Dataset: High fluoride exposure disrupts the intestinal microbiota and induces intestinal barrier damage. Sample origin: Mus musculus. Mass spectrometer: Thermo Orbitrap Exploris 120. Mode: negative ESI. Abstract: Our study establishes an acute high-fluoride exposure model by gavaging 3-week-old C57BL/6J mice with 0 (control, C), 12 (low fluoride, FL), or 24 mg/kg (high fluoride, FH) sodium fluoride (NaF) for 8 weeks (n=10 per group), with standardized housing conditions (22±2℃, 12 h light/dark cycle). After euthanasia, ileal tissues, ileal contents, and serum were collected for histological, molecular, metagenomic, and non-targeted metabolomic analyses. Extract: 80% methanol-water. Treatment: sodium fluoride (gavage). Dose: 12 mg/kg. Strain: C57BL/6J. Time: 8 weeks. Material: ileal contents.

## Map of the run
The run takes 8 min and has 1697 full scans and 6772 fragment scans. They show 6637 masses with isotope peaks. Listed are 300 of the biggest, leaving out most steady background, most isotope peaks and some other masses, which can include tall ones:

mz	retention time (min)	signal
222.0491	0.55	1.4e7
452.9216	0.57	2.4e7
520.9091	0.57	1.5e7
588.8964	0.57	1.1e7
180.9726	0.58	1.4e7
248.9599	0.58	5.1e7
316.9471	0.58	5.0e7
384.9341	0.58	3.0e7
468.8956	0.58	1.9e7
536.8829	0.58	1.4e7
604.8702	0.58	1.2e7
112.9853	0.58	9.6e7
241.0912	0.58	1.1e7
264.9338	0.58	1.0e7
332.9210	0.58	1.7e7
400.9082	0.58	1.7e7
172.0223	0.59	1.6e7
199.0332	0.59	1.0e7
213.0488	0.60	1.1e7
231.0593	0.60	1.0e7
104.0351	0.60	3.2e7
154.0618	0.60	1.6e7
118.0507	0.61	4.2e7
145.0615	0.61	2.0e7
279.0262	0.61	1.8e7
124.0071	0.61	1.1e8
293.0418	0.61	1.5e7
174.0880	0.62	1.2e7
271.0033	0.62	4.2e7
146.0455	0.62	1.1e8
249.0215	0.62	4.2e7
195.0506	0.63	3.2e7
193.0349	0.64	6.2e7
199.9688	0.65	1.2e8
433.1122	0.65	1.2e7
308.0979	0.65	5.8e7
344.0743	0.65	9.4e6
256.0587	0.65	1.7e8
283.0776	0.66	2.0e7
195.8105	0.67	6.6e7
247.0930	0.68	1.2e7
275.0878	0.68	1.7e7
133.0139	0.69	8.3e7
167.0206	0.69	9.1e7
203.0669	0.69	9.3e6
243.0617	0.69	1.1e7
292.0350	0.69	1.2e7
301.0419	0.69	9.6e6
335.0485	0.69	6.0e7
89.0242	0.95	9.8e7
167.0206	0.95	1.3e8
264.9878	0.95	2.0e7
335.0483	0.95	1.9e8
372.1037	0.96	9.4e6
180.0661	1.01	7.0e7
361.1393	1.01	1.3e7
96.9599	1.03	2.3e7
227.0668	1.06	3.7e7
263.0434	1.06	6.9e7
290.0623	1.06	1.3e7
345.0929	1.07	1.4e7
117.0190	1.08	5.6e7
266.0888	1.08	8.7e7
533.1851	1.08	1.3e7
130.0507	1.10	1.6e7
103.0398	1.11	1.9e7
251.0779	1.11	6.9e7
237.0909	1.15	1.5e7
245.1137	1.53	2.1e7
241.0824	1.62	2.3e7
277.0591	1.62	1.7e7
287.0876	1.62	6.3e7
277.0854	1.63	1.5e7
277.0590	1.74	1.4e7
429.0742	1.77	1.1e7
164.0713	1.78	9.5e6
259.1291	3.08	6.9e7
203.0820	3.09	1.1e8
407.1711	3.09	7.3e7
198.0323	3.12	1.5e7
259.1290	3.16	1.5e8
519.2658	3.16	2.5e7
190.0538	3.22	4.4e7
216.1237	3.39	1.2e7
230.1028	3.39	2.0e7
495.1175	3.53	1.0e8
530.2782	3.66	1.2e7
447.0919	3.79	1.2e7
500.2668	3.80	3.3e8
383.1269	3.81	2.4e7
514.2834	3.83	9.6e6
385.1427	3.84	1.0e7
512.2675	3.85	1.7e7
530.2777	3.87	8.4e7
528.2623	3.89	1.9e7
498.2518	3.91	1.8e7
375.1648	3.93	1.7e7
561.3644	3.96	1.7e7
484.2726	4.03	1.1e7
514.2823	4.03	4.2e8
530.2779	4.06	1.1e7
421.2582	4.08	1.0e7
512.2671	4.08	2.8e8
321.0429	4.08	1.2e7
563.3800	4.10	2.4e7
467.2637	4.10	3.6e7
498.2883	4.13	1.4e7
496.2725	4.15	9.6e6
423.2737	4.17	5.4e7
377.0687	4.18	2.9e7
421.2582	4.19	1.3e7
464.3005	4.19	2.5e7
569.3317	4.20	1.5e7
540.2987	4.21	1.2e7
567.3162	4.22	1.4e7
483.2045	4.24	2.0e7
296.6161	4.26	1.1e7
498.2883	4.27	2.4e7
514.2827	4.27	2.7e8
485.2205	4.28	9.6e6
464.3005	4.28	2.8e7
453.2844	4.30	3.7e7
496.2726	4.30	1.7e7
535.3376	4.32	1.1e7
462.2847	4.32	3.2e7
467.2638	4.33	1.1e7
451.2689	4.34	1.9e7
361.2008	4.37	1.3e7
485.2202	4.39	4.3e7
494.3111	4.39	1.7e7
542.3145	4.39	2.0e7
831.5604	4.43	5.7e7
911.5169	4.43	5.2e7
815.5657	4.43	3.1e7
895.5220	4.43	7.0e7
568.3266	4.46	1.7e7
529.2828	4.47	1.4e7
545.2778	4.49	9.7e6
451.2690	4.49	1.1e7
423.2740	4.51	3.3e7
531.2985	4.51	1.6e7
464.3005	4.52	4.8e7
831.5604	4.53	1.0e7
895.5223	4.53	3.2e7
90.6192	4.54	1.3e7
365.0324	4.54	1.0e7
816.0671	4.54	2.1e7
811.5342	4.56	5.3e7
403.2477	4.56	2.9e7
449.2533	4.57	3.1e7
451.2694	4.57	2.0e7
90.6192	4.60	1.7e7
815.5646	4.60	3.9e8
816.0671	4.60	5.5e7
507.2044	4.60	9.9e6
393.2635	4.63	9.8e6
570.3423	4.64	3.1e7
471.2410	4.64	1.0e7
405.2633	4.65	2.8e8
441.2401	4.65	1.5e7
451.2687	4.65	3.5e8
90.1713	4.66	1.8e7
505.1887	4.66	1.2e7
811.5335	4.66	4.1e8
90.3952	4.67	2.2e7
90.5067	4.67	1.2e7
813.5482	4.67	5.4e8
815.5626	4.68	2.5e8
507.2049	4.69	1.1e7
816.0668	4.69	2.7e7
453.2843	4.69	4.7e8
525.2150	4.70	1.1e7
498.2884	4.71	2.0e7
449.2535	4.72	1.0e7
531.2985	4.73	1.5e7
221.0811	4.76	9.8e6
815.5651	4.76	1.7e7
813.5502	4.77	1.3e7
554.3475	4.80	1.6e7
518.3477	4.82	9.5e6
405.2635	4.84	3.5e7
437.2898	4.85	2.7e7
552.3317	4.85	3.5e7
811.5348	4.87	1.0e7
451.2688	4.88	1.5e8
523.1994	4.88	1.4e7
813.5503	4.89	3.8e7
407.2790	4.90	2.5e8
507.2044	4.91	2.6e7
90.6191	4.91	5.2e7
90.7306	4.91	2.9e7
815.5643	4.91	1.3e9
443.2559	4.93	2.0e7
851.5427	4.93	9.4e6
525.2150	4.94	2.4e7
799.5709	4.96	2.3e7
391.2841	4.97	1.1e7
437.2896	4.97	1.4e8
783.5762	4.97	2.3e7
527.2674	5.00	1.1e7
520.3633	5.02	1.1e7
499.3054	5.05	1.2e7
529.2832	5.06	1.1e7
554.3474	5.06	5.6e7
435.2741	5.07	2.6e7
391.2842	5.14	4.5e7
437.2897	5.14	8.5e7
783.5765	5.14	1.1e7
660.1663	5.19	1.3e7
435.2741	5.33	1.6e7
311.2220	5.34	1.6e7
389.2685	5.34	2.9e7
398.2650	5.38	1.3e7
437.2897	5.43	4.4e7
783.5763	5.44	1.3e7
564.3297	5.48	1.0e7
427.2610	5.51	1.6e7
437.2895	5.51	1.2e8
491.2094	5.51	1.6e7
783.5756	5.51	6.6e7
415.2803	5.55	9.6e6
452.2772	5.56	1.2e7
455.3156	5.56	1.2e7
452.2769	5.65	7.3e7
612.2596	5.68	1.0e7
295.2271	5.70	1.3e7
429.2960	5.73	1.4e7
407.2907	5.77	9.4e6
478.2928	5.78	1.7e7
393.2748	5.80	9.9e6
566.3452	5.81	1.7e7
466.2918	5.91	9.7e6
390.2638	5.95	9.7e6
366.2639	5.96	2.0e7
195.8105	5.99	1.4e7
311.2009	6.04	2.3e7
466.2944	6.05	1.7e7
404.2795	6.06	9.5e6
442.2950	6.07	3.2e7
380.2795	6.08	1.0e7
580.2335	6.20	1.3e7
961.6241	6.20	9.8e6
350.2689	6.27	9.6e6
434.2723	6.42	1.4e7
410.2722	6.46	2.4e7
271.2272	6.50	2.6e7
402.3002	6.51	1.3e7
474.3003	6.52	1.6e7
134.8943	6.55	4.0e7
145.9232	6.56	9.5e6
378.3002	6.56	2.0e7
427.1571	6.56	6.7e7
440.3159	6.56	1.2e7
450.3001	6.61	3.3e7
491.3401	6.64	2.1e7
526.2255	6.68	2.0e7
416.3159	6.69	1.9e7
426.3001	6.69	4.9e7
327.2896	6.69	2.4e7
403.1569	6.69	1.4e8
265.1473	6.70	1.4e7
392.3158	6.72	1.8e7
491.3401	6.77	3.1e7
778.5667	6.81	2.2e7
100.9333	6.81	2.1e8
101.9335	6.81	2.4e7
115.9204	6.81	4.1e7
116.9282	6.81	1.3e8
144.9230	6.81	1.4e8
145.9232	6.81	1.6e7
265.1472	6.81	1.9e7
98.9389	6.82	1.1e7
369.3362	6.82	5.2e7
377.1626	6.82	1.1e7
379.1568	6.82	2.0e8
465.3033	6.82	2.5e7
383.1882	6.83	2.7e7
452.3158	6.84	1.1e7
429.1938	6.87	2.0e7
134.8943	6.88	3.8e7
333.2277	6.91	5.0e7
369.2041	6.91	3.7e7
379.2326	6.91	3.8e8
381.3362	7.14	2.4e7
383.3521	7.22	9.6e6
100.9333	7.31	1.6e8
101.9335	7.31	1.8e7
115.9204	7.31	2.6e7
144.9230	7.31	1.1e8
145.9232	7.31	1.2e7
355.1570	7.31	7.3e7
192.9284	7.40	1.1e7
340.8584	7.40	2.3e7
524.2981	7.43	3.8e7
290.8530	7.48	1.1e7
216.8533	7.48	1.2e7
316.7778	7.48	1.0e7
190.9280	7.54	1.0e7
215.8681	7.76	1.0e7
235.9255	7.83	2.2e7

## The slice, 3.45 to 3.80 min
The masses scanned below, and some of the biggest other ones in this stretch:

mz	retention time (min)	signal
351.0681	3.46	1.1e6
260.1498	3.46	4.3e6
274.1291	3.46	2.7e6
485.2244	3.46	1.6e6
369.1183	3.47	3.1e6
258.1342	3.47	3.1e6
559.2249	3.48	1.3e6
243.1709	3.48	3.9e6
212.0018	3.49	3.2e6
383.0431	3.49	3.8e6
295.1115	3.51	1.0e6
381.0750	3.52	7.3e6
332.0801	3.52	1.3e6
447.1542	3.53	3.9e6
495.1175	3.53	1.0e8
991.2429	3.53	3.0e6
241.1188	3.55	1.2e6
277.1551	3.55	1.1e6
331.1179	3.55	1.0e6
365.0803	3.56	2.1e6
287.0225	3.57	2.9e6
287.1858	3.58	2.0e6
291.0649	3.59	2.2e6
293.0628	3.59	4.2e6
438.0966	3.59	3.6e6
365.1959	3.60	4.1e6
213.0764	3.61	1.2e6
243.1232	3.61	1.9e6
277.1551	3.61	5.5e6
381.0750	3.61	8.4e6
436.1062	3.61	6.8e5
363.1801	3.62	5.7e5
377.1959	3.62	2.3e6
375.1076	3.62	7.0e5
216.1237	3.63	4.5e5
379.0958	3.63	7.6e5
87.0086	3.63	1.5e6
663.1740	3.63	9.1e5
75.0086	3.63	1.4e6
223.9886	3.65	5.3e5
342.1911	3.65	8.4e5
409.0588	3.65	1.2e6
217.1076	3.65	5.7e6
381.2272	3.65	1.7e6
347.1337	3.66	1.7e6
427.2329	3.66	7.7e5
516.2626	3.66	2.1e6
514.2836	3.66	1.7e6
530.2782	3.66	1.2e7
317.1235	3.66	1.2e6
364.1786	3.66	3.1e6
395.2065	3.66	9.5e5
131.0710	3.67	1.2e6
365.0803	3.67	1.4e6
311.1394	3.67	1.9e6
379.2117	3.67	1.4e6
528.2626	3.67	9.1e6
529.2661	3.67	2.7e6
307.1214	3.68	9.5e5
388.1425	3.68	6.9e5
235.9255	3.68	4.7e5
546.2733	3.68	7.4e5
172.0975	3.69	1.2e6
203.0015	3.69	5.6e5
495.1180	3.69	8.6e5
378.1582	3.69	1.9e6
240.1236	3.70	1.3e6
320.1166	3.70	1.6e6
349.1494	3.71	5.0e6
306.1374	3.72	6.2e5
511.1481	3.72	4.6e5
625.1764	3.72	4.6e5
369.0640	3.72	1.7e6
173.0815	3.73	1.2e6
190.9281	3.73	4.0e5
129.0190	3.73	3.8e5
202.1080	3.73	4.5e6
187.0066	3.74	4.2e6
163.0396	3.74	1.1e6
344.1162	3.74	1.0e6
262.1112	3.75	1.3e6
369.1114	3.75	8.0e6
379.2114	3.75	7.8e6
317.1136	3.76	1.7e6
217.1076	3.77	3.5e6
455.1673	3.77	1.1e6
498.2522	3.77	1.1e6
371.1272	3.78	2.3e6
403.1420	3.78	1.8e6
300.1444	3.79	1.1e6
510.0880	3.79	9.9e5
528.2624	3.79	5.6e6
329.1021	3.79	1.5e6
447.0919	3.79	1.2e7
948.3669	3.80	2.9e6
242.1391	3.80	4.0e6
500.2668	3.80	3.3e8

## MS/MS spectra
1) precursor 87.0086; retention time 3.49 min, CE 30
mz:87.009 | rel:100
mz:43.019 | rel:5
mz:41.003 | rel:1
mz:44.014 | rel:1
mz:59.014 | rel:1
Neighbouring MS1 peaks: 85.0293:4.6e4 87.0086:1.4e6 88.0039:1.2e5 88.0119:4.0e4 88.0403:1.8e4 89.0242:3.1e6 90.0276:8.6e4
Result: Fragments: 43.019 C2H3O-, 41.003 C2HO-. Ion formula C3H3O3-; adduct and structure open. Confidence 1.00.

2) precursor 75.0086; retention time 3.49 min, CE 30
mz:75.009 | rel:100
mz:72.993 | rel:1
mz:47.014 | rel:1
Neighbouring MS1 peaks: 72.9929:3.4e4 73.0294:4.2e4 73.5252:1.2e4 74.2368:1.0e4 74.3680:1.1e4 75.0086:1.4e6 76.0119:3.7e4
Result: Ion formula C2H3O3-; adduct and structure open. Possibly formed in the source.

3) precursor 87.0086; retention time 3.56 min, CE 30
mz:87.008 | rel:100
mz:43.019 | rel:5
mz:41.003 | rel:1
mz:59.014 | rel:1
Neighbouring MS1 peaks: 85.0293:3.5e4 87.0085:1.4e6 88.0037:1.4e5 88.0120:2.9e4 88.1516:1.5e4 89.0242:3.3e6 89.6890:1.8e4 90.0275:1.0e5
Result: Ion formula C3H3O3-; adduct and structure open. Confidence 1.00.

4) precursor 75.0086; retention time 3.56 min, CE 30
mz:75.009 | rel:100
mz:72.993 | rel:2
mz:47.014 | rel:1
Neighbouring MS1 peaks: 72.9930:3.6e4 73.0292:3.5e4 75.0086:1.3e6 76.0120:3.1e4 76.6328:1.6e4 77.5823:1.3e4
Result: Ion formula C2H3O3-; adduct and structure open. Possibly formed in the source.

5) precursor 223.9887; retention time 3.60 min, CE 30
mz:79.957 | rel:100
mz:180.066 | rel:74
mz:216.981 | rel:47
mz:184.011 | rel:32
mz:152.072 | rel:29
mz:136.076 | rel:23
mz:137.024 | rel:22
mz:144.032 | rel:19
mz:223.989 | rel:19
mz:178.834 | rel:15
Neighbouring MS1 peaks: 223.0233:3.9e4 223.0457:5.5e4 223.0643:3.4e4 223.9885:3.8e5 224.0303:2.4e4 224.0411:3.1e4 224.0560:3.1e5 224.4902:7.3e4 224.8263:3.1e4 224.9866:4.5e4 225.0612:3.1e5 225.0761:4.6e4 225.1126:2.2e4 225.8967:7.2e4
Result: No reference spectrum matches. No confident formula. The spectrum may be mixed.

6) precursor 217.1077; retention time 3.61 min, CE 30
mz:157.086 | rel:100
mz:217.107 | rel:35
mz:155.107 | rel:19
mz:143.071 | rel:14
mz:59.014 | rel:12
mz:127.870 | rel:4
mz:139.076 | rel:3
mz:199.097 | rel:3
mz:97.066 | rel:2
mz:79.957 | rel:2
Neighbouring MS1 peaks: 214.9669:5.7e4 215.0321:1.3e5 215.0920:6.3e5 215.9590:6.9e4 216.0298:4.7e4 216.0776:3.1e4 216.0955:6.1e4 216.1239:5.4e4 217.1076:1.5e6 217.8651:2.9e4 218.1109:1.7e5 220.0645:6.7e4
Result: Peaks explained: 157.086 C8H13O3-, 155.107 C9H15O2-, 143.071 C7H11O3-, 59.014 C2H3O2-. Ion formula C10H17O5-; adduct and structure open. Confidence 1.00.

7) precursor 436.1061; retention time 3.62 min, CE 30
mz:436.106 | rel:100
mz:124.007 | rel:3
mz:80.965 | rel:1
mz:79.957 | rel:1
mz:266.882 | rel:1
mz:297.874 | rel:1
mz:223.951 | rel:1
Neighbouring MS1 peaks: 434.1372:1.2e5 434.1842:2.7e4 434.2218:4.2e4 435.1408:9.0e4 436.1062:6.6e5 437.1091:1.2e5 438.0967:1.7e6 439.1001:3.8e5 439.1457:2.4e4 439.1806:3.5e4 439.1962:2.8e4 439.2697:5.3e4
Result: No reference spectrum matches. Formula candidates: C20H22NO8S-, score 0.83. Top candidate: [M-H]- of C20H23NO8S. Under C20H22NO8S-: fragments: 223.951 C4H2NO8S-, 124.007 C2H6NO3S-, 80.965 HO3S-.

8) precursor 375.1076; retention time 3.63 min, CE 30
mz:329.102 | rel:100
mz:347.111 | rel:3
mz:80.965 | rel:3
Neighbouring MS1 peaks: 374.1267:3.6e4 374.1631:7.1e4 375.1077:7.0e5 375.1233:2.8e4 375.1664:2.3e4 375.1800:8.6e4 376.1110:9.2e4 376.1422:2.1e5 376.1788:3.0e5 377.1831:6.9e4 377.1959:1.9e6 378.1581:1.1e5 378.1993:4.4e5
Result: Ion formula C19H19O8-; adduct and structure open. Confidence 0.96.

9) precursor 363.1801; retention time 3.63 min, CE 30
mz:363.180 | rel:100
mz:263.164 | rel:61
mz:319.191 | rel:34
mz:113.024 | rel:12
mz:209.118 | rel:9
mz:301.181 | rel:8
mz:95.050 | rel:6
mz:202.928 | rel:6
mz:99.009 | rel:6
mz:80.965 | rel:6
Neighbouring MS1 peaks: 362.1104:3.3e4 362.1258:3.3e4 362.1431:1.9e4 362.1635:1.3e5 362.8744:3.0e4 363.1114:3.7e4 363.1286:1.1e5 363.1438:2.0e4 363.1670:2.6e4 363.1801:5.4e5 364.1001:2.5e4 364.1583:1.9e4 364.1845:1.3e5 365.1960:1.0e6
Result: Fragments: 319.191 C19H27O4-, 263.164 C16H23O3-, 209.118 C12H17O3-, 113.024 C5H5O3-. Likely formula C20H28O6 ([M-H]-, ion C20H27O6-). Confidence 0.96.

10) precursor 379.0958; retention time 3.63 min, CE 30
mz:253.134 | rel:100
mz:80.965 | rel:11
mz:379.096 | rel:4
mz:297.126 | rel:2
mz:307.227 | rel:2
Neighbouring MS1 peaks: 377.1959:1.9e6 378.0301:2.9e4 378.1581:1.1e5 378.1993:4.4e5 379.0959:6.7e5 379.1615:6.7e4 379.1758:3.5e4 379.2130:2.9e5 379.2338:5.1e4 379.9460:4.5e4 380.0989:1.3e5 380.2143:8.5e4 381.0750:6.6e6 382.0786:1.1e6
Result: Tentative composition C17H19N2O6S-. This ion alone may not settle the call. Confidence 0.85.

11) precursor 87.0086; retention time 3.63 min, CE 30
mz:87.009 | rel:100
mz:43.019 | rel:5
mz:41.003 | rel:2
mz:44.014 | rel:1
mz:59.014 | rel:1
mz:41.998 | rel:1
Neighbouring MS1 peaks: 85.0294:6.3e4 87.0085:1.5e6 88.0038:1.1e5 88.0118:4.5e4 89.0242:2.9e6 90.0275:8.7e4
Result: Assigned product ions: 43.019 C2H3O-, 41.003 C2HO-. Ion formula C3H3O3-; adduct and structure open. Confidence 1.00.

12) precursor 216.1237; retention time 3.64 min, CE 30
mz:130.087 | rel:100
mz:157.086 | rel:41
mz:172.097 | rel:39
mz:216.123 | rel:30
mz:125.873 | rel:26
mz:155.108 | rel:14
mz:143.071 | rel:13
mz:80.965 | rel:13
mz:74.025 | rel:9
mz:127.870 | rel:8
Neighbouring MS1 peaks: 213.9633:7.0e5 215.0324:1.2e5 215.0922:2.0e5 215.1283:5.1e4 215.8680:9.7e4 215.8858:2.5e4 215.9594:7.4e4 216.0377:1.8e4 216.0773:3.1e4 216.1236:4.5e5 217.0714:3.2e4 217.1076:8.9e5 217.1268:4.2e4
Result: Peaks explained: 157.086 C8H13O3-, 130.087 C6H12NO2-. Ion formula C10H18NO4-; adduct and structure open. Confidence 0.97. Class: Carboxylic acids and derivatives.

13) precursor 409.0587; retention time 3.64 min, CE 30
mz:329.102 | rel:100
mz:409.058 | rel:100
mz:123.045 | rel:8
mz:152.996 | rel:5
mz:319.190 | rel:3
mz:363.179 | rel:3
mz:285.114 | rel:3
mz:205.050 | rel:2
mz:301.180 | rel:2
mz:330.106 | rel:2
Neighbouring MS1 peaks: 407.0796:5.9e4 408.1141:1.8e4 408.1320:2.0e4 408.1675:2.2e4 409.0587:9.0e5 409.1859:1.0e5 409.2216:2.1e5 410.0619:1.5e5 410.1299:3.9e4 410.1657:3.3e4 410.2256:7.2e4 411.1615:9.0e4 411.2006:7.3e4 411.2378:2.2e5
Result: Peaks explained: 329.102 C18H17O6-, 123.045 C7H7O2-. Likely formula C18H18O9S ([M-H]-, ion C18H17O9S-). Confidence 0.98.

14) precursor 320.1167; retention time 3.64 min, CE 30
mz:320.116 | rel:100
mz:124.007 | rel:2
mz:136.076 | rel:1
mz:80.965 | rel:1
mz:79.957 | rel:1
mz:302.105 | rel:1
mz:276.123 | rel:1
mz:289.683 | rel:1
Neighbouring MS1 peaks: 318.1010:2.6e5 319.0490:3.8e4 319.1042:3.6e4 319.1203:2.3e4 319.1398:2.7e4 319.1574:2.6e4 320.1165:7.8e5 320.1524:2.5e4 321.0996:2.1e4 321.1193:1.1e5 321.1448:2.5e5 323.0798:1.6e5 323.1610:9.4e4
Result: Fragments: 136.076 C8H10NO-, 124.007 C2H6NO3S-, 80.965 HO3S-. Likely formula C13H23NO6S ([M-H]-, ion C13H22NO6S-). Confidence 0.92.

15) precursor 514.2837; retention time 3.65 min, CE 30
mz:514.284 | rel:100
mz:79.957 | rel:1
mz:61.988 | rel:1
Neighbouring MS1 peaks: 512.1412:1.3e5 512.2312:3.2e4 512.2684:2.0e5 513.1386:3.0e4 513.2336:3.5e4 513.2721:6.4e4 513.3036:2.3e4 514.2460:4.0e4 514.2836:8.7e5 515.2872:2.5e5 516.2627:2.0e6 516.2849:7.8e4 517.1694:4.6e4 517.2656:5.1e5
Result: Tentative composition C26H44NO7S-. This scan alone may not settle the call. Confidence 0.85.

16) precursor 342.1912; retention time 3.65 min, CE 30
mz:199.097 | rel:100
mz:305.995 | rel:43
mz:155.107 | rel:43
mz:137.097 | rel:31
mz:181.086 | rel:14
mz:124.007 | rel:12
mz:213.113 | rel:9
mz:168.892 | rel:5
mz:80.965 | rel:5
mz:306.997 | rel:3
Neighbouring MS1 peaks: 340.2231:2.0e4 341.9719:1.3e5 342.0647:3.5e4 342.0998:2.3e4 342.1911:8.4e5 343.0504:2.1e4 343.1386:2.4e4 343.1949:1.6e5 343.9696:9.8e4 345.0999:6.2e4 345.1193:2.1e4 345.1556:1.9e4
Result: Assigned product ions: 199.097 C10H15O4-, 155.107 C9H15O2-, 137.097 C9H13O-. [M-H]- of CAR 10:2;O2, C17H29NO6. Confidence 0.90.

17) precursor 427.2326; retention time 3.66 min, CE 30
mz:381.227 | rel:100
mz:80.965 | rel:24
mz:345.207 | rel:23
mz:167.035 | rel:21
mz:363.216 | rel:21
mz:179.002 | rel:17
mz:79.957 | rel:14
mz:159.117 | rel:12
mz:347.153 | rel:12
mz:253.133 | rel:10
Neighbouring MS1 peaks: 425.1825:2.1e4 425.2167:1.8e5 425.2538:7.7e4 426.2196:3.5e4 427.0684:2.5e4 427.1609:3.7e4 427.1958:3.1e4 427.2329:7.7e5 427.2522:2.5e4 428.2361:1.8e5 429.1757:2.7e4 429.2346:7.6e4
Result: Fragments: 381.227 C21H33O6-, 363.216 C21H31O5-, 167.035 C8H7O4-, 159.117 C12H15-. Ion formula C22H35O8-; adduct and structure open. Confidence 0.97.

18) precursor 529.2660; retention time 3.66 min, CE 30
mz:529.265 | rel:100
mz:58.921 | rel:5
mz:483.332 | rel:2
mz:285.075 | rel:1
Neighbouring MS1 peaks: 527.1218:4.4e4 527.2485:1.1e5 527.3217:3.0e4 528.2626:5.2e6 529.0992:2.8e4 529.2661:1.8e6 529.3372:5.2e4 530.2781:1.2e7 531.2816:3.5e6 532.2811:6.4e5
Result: Tentative composition C26H41O11-. This ion alone may not settle the call.

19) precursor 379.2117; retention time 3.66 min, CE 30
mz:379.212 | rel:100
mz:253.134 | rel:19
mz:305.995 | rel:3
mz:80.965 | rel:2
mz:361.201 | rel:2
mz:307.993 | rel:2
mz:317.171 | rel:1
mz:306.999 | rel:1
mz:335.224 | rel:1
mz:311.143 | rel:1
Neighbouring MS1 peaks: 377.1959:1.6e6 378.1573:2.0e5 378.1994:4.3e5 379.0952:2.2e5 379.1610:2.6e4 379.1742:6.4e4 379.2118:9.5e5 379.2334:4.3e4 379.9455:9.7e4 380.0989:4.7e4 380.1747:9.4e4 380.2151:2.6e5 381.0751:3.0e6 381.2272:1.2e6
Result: Tentative composition C21H31O6-. This scan alone may not settle the call.

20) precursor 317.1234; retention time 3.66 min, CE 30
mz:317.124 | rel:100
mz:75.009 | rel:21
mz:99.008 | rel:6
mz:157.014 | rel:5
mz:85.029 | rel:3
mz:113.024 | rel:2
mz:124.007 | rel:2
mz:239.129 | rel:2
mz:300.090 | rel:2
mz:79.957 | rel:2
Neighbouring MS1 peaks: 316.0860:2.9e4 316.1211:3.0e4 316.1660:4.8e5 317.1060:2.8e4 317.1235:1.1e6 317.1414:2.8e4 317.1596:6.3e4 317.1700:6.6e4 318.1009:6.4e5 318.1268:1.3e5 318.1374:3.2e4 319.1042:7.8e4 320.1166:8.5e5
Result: Assigned ions: 99.008 C4H3O3-, 75.009 C2H3O3-. Likely formula C14H22O8 ([M-H]-, ion C14H21O8-). Confidence 0.96.

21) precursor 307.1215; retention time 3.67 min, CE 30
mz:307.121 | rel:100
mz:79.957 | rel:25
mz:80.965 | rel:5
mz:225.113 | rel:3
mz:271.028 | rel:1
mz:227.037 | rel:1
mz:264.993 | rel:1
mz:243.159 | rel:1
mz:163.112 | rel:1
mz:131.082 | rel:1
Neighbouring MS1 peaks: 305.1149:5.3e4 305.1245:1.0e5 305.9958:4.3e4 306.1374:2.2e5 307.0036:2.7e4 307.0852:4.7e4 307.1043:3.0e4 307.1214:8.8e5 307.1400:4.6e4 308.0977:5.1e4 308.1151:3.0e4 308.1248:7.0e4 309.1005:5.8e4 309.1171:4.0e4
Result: Assigned product ions: 225.113 C12H17O4-, 80.965 HO3S-. Likely formula C13H24O6S ([M-H]-, ion C13H23O6S-). Confidence 0.75.

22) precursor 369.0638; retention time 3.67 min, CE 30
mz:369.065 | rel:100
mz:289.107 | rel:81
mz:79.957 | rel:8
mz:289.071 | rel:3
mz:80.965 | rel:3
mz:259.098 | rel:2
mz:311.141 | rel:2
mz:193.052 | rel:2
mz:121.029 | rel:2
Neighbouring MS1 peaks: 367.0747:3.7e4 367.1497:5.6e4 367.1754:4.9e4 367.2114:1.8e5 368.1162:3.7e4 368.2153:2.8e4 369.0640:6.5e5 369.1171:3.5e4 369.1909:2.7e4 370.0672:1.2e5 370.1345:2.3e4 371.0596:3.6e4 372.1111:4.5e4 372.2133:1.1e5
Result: Level 4: C16H18O8S | [M-H]-.

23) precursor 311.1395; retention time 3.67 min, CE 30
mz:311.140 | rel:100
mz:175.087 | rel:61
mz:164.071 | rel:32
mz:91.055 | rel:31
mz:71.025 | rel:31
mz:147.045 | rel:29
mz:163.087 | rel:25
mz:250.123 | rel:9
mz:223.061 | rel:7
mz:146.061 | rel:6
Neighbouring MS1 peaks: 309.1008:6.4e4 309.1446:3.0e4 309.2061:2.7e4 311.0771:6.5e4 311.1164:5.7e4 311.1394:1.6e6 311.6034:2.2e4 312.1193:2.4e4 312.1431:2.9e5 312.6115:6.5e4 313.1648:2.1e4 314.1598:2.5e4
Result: Fragments: 175.087 C10H11N2O-, 164.071 C9H10NO2-, 91.055 C7H7-, 71.025 C2H3N2O-. Ion formula C18H19N2O3-; adduct and structure open. Confidence 1.00. Class: Carboxylic acids and derivatives.

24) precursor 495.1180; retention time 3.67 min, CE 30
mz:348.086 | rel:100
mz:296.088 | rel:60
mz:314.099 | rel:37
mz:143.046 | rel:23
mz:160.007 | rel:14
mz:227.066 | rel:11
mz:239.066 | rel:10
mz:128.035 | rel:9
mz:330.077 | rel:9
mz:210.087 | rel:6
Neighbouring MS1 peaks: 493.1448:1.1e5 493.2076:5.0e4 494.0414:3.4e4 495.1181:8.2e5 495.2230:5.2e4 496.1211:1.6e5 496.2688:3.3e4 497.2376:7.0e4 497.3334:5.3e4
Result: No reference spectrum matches. No confident formula.

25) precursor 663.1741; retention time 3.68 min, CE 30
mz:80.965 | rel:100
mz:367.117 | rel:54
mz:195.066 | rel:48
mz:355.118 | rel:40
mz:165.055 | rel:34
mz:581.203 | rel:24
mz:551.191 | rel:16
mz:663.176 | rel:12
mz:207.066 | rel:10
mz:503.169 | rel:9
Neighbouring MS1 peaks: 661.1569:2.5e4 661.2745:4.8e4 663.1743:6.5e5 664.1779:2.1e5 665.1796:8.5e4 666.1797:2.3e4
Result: Assigned product ions: 367.117 C21H19O6-, 355.118 C20H19O6-, 195.066 C10H11O4-, 80.965 HO3S-. Likely formula C31H36O14S ([M-H]-, ion C31H35O14S-). Confidence 0.82.

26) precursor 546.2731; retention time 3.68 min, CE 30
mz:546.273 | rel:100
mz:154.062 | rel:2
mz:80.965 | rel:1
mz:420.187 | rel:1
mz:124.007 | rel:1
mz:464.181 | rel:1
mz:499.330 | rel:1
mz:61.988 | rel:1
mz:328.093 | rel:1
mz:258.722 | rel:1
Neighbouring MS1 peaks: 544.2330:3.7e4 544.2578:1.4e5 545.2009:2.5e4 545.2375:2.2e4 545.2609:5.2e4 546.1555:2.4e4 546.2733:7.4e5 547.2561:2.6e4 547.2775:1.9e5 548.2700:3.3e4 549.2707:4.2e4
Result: Tentative composition C26H44NO9S-. This ion alone may not settle the call.

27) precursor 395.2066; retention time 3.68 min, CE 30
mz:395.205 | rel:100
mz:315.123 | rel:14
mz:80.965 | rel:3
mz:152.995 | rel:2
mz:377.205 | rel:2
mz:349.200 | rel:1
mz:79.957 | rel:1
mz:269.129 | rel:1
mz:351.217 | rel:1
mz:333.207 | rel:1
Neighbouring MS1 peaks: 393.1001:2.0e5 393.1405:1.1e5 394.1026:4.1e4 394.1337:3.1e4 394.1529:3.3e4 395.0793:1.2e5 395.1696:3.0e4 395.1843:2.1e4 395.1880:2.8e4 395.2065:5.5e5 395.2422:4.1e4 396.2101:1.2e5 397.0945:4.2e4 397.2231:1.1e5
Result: Assigned product ions: 351.217 C20H31O5-, 315.123 C18H19O5-. Tentative composition C21H31O7-. Confidence 0.78.

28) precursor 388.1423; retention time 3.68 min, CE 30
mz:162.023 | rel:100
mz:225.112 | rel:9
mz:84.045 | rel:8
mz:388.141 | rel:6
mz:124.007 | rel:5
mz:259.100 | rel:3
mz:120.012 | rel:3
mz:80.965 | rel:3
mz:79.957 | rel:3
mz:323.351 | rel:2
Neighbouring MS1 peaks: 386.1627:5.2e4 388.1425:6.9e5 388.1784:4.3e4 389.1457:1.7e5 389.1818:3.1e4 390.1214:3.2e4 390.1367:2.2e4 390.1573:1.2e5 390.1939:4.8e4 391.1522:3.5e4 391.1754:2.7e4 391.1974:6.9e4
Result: Assigned product ions: 162.023 C5H8NO3S-, 124.007 C2H6NO3S-, 84.045 C4H6NO-. Tentative composition C17H26NO7S-. Confidence 0.51. Class: Carboxylic acids and derivatives.

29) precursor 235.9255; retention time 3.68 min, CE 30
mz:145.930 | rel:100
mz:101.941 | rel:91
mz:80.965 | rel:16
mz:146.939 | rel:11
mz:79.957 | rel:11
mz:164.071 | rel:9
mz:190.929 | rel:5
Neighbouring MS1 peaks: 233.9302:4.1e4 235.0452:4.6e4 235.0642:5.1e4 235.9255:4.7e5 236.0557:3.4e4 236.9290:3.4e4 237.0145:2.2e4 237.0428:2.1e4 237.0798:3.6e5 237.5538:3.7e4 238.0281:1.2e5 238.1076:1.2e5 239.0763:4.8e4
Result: Likely inorganic or metal-containing ion. Confidence 0.80.

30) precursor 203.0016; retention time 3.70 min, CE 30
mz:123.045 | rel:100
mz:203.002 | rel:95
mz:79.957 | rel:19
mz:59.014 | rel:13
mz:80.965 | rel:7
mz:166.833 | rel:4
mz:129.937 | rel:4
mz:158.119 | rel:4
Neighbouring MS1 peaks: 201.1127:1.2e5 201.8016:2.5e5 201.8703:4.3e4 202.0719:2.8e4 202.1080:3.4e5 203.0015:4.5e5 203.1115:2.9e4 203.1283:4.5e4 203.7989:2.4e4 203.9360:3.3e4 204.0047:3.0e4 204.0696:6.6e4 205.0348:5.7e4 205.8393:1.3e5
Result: Fragments: 123.045 C7H7O2-, 80.965 HO3S-, 59.014 C2H3O2-. Likely formula C7H8O5S ([M-H]-, ion C7H7O5S-). Confidence 0.99. Class: Organic sulfuric acids and derivatives.

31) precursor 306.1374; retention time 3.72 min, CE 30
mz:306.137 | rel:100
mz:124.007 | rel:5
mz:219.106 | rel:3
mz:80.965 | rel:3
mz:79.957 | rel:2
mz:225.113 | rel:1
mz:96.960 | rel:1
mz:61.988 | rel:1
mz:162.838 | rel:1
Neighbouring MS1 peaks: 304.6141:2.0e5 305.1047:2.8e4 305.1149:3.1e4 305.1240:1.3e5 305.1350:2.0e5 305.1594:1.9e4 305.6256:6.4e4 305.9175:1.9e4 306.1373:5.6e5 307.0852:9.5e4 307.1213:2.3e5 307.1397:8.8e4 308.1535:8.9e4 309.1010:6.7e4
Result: Assigned product ions: 225.113 C12H17O4-, 219.106 C10H19O3S-, 124.007 C2H6NO3S-, 96.960 HO4S-, 80.965 HO3S-. Ion formula C13H24NO5S-; adduct and structure open. Confidence 0.99. Class: Fatty Acyls.

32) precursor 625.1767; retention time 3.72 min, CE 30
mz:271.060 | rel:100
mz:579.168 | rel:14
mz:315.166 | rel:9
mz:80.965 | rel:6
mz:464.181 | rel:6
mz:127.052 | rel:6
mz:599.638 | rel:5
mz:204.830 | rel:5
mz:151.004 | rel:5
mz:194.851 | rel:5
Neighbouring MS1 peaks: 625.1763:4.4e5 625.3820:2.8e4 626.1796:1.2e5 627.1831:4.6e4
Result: Tentative composition C28H33O16-. This ion alone may not settle the call. Confidence 0.83.

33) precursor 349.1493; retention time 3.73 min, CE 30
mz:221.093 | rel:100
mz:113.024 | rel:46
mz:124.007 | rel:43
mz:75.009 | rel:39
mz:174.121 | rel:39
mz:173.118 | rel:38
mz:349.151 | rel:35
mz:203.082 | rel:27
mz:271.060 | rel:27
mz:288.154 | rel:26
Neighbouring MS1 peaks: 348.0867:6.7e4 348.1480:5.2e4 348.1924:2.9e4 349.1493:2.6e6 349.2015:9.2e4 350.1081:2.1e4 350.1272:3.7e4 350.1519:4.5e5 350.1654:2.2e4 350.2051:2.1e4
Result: Fragments: 113.024 C5H5O3-, 75.009 C2H3O3-. Likely formula C15H26O9 ([M-H]-, ion C15H25O9-). Some main peaks are unassigned, so the spectrum may be mixed.

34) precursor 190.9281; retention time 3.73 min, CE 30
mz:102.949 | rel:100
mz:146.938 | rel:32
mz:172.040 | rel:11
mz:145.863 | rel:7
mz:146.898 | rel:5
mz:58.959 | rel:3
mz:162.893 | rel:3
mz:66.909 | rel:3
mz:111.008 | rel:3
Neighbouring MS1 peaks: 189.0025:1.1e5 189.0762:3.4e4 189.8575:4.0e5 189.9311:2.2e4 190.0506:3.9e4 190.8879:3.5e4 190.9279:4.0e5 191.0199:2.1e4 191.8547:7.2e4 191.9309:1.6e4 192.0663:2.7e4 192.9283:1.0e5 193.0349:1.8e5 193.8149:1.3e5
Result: Likely inorganic or metal-containing ion. Confidence 0.80.

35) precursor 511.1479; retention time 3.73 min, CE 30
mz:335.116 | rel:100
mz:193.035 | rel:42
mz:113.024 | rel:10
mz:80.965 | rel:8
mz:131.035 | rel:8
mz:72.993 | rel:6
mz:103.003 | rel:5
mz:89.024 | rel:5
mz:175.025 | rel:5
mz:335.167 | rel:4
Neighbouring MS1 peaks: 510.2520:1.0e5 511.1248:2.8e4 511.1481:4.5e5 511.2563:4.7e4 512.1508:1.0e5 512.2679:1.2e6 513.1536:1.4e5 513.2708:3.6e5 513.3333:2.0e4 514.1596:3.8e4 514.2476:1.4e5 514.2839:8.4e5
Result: Peaks explained: 335.116 C14H23O7S-, 193.035 C6H9O7-. Formula only (level 4): ion C20H31O13S-; adduct uncertain.

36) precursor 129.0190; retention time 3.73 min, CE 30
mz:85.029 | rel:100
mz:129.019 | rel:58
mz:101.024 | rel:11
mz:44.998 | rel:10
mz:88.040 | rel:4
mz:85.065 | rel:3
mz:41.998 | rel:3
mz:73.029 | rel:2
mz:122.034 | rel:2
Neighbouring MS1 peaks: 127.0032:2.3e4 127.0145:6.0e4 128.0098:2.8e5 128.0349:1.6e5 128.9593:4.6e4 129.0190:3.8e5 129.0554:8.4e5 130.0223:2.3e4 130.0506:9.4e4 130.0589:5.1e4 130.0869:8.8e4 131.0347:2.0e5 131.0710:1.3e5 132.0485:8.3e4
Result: Fragments: 101.024 C4H5O3-, 85.029 C4H5O2-, 44.998 CHO2-. Likely formula C5H6O4 ([M-H]-, ion C5H5O4-). Confidence 0.97.
Chance of each structure for C5H6O4 [M-H]-:
  Citraconic acid, CC(=CC(=O)O)C(=O)O (0.33)
  2-methyl-3,4-dioxobutanoic acid, CC(C(=O)O)C(=O)C=O (0.07)
  O=C1CCC(C(=O)O)O1 (0.04)
  2,5-dioxopentanoic acid, O=CCCC(=O)C(=O)O (0.04)
  other (0.52)

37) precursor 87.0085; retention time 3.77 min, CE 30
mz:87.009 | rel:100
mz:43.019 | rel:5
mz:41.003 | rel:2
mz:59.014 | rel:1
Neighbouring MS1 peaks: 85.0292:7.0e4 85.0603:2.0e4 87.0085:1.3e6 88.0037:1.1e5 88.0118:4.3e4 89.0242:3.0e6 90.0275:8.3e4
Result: Fragments: 59.014 C2H3O2-, 43.019 C2H3O-, 41.003 C2HO-. Ion formula C3H3O3-; adduct and structure open. Confidence 1.00.

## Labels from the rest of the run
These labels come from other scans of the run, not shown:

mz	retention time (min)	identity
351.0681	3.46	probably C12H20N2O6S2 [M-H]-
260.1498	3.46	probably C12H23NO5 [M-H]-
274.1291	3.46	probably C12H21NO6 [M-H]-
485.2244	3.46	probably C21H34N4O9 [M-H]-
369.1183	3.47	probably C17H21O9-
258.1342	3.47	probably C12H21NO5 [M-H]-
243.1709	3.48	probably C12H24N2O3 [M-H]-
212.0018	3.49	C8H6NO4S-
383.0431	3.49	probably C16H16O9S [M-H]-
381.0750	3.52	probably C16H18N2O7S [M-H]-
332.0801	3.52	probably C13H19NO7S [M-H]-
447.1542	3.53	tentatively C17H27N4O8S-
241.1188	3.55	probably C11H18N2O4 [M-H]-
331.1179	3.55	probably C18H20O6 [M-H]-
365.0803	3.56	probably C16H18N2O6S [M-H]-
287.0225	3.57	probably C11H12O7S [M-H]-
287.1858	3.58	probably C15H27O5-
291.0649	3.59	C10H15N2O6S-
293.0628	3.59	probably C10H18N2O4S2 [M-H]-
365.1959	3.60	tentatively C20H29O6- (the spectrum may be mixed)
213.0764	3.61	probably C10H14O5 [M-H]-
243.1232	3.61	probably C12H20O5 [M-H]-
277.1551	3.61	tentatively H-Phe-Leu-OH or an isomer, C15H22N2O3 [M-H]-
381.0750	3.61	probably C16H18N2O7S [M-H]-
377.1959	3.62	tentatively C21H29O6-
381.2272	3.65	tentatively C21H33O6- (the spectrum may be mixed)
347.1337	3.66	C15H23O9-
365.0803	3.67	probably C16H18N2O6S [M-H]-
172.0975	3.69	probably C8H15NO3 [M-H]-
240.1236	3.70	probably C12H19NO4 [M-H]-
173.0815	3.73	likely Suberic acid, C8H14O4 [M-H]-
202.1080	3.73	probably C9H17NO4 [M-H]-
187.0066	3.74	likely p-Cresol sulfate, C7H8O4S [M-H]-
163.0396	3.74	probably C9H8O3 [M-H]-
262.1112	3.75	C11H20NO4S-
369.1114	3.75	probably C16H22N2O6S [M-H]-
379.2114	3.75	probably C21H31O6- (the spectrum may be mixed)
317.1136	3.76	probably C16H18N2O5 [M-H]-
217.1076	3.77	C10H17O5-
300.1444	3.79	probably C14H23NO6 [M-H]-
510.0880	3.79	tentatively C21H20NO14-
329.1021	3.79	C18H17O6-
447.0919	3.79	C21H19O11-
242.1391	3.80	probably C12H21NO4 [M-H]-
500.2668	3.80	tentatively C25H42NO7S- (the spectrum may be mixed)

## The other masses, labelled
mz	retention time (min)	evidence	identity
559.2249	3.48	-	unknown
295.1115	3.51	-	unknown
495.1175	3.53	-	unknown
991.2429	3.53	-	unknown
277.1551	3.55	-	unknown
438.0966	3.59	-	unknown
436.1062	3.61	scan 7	unknown
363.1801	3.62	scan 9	probably C20H28O6 [M-H]-
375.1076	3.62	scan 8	C19H19O8-
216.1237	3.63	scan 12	C10H18NO4-
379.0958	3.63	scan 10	tentatively C17H19N2O6S-
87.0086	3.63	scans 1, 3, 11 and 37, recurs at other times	C3H3O3- (perhaps background, or a peak's tail)
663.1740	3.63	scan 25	probably C31H36O14S [M-H]-
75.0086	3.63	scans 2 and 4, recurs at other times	probably C2H3O3- (perhaps background, or a peak's tail)
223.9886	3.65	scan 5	unknown
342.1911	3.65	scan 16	CAR 10:2;O2, C17H29NO6 [M-H]-
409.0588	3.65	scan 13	probably C18H18O9S [M-H]-
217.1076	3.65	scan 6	C10H17O5-
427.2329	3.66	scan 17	C22H35O8-
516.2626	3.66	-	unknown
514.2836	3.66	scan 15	tentatively C26H44NO7S-
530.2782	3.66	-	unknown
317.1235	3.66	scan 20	probably C14H22O8 [M-H]-
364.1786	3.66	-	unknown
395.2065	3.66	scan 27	tentatively C21H31O7-
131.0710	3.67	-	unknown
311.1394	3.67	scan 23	C18H19N2O3-
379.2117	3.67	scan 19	tentatively C21H31O6-
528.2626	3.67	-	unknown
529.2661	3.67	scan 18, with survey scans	probably an isotope peak of 528.2626, and not the ion that its scan alone suggests
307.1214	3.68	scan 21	probably C13H24O6S [M-H]-
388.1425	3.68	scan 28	tentatively C17H26NO7S-
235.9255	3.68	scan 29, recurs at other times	probably an inorganic or metal-containing ion (perhaps background, or a peak's tail)
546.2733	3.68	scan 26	tentatively C26H44NO9S-
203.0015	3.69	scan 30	probably C7H8O5S [M-H]-
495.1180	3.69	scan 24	unknown
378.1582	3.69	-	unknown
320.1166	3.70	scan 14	probably C13H23NO6S [M-H]-
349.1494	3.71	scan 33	probably C15H26O9 [M-H]- (the spectrum may be mixed)
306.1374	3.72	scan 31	C13H24NO5S-
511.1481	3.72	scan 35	C20H31O13S-
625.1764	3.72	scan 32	tentatively C28H33O16-
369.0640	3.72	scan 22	probably C16H18O8S [M-H]-
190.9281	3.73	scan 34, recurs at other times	probably an inorganic or metal-containing ion (perhaps background, or a peak's tail)
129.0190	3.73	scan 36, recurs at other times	probably C5H6O4 [M-H]- (perhaps background, or a peak's tail)
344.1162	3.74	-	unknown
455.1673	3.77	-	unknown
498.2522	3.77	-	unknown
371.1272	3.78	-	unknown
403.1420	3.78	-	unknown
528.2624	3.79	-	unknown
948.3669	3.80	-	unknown